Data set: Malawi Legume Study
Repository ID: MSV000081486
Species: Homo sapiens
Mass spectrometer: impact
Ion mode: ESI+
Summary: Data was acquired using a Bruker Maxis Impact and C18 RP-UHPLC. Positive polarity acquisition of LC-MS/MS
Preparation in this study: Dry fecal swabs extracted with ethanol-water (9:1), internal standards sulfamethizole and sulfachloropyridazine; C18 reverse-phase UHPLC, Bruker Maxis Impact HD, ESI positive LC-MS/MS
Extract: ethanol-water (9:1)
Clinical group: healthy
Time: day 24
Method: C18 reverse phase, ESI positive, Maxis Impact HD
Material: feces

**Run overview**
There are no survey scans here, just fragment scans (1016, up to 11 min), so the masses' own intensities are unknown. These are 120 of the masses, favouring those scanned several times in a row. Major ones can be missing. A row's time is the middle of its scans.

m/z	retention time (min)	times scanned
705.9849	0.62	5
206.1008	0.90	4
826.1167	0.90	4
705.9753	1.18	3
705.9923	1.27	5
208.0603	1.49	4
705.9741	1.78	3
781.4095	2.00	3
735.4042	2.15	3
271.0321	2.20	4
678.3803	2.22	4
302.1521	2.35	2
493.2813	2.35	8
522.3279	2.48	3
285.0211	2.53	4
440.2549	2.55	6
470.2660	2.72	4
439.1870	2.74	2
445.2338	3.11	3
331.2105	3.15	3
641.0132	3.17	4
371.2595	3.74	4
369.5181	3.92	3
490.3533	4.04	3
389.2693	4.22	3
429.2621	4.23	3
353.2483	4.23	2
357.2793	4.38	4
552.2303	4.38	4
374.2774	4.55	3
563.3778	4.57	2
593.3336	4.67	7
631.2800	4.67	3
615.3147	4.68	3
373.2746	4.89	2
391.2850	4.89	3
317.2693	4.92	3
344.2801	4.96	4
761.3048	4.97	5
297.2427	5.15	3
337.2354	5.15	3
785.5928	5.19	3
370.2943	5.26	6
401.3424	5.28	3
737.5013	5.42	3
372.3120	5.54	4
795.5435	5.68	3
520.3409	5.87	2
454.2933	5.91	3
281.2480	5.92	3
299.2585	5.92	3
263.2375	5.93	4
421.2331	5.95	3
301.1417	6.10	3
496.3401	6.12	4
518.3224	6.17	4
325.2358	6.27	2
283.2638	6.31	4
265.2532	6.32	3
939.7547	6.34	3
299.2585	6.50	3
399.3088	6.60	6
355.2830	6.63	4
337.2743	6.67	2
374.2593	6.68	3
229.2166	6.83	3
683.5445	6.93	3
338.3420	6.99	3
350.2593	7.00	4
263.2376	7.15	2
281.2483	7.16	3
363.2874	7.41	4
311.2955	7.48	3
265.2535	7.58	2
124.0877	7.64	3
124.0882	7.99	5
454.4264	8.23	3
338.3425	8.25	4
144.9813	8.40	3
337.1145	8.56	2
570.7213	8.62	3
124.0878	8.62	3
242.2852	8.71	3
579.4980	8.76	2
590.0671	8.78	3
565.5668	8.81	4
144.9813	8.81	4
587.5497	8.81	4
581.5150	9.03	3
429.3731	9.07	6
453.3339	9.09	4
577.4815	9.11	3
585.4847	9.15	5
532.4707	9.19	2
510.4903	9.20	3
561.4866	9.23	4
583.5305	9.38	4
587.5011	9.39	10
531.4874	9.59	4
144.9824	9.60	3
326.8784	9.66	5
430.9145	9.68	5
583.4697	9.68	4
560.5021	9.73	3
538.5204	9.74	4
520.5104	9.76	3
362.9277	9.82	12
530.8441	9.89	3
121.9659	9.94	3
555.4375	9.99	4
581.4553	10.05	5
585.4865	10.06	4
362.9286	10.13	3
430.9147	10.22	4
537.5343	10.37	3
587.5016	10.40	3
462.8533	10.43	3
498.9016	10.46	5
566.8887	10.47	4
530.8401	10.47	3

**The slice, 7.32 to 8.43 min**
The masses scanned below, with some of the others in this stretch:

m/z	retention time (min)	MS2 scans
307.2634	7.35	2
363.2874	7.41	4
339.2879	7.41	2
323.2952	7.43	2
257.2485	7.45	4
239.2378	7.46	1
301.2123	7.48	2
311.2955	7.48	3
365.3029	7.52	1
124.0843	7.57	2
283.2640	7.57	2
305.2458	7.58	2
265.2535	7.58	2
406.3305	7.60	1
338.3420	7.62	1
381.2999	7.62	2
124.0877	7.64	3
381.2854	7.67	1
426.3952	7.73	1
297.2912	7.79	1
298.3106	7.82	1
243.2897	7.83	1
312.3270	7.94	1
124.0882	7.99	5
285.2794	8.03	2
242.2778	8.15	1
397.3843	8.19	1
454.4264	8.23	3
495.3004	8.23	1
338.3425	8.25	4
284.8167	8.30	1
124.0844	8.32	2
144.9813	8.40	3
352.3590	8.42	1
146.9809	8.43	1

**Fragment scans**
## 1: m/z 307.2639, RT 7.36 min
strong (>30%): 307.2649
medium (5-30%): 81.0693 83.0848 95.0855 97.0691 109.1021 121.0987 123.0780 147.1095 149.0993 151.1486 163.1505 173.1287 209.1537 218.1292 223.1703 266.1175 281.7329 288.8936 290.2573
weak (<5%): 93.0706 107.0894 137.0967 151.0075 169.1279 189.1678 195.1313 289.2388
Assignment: The ion is C20H35O2+.

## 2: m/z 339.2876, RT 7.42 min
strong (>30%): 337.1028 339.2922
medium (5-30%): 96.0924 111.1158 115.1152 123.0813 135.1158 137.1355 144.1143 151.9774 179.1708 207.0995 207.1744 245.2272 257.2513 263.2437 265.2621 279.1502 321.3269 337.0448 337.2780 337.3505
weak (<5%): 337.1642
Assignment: Ion formula probably C19H40NaO3+. Another ion of the same compound would help confirm this. Some main peaks are unassigned, so the spectrum may be mixed.

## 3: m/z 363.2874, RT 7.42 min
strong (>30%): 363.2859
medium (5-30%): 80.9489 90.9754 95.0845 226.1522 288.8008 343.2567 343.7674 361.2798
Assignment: The ion is C21H40NaO3+. Another ion of the same compound would help confirm this.

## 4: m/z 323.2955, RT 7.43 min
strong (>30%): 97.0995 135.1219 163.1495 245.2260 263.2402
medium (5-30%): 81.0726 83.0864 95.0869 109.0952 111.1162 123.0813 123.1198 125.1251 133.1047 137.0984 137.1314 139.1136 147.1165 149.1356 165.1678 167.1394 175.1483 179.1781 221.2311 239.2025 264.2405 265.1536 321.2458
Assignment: Probably FA 18:2 ester of propanol, C21H38O2, as [M+H]+. Some main peaks are unassigned, so the spectrum may be mixed.

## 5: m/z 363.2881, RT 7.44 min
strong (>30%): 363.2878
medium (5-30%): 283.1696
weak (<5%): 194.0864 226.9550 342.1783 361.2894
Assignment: Ion formula probably C21H40NaO3+. Another ion of the same compound would help confirm this.

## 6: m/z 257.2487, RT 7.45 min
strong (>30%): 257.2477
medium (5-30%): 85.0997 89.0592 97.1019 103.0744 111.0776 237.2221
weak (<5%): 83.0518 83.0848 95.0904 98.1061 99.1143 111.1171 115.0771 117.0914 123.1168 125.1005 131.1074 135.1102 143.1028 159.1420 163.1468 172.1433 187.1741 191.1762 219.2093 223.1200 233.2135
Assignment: The ion is C16H33O2+.

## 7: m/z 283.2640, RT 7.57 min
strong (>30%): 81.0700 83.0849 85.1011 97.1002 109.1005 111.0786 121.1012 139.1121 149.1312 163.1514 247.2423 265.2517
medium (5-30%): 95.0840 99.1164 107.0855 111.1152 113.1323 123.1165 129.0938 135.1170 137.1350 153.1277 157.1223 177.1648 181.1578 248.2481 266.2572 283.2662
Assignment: The ion is C18H35O2+. This scan alone may not settle the call.
Peaks: 81.0700 C6H9+; 83.0849 C6H11+; 85.1011 C6H13+; 99.1164 C7H15+; 107.0855 C8H11+; 109.1005 C8H13+; 113.1323 C8H17+; 121.1012 C9H13+; 123.1165 C9H15+; 135.1170 C10H15+; 139.1121 C9H15O+; 153.1277 C10H17O+; 157.1223 C9H17O2+; 247.2423 C18H31+ loss of 2 H2O; 265.2517 C18H33O+ loss of H2O; 283.2662 precursor

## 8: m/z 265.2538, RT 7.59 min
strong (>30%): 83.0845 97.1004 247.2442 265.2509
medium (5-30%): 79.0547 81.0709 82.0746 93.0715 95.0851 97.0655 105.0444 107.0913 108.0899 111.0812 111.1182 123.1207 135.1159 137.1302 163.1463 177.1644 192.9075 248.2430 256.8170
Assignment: Precursor loses H2O to 247.2442. Low-mass fragments fit 111.0812 C7H11O+, 97.0655 C6H9O+, 95.0851 C7H11+, 79.0547 C6H7+. Formula: undetermined. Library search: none.

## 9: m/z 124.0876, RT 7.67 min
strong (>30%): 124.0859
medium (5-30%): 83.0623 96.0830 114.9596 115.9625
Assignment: Ion formula probably C6H10N3+. This scan alone may not settle the call.

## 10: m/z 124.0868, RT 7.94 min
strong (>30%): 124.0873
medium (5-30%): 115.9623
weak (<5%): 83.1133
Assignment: Ion formula probably C6H10N3+. This scan alone may not settle the call.

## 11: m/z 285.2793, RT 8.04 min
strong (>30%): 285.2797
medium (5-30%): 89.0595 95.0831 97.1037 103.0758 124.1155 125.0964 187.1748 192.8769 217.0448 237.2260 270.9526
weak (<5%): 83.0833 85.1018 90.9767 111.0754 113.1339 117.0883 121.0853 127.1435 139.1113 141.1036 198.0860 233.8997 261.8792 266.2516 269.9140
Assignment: Ion C18H37O2+, likely [M+H]+ of C18H36O2; structure open.

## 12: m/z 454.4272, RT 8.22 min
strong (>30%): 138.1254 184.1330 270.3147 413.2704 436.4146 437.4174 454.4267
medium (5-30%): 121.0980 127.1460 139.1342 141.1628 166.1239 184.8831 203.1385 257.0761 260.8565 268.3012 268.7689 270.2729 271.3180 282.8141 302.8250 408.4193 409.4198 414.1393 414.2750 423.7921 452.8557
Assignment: The ion is C28H56NO3+. This scan alone may not settle the call.

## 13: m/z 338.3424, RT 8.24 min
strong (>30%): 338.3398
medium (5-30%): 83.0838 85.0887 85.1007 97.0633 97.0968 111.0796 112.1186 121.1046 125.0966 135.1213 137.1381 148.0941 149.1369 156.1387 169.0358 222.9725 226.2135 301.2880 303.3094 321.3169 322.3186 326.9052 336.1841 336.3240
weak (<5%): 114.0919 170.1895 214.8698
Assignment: Precursor loses NH3 to 321.3169. Low-mass fragments fit 156.1387 C9H18NO+, 125.0966 C8H13O+, 114.0919 C6H12NO+, 85.1007 C6H13+. Formula: undetermined. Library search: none.

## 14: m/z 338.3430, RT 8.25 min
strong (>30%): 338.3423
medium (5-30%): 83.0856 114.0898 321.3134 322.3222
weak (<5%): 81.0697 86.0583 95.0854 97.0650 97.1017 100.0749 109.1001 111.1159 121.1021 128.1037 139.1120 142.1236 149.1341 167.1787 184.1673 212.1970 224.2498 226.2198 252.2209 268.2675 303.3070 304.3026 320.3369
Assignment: The ion is C22H44NO+. This scan alone may not settle the call.

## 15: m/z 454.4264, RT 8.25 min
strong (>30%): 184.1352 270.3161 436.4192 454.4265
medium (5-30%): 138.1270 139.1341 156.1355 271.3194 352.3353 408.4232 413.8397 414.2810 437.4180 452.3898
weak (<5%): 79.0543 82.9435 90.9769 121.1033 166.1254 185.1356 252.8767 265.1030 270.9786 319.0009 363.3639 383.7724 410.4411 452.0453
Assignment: The ion is C28H56NO3+. This scan alone may not settle the call.

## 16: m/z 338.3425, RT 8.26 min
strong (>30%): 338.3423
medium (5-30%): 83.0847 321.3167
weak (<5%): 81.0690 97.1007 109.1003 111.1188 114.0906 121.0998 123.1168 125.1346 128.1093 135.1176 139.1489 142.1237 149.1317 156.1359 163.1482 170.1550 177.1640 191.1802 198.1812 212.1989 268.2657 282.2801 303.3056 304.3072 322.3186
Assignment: The ion is C22H44NO+. This scan alone may not settle the call.
Peaks: 81.0690 C6H9+; 83.0847 C6H11+; 97.1007 C7H13+; 109.1003 C8H13+; 114.0906 C6H12NO+; 123.1168 C9H15+; 135.1176 C10H15+; 139.1489 C10H19+; 142.1237 C8H16NO+; 149.1317 C11H17+; 163.1482 C12H19+; 170.1550 C10H20NO+; 177.1640 C13H21+; 282.2801 C18H36NO+ loss of C4H8; 303.3056 C22H39+ loss of H2O + NH3; 321.3167 C22H41O+ loss of NH3; 338.3423 precursor

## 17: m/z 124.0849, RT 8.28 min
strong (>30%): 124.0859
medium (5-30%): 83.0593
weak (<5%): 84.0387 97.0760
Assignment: Ion formula probably C4H11N3Na+. This scan alone may not settle the call.

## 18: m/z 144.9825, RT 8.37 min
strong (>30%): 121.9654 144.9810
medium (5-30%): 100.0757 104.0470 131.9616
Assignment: Likely inorganic or metal-containing ion.

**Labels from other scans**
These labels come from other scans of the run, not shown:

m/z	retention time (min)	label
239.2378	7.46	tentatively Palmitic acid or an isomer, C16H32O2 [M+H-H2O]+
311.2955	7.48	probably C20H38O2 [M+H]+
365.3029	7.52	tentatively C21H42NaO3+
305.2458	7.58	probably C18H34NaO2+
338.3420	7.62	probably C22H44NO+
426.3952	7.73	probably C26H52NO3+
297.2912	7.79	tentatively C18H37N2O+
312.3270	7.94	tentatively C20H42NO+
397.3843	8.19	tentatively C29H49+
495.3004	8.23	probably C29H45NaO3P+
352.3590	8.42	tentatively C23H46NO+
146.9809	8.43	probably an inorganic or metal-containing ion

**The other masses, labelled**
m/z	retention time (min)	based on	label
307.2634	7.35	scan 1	probably C20H35O2+
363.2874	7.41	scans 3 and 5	probably C21H40NaO3+
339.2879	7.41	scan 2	tentatively C19H40NaO3+ (the spectrum may be mixed)
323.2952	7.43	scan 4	likely FA 18:2 ester of propanol, C21H38O2 [M+H]+ (the spectrum may be mixed)
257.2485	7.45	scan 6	probably C16H33O2+
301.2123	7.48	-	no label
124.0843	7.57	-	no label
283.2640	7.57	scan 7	probably C18H35O2+
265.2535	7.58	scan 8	no label
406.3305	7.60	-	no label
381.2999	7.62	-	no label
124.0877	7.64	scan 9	tentatively C6H10N3+
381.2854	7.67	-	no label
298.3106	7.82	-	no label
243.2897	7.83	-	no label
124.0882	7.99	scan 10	tentatively C6H10N3+
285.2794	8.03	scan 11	probably C18H36O2 [M+H]+
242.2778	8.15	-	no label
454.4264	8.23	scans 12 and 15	probably C28H56NO3+
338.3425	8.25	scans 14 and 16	probably C22H44NO+
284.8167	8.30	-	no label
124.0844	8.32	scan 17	tentatively C4H11N3Na+
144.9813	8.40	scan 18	probably an inorganic or metal-containing ion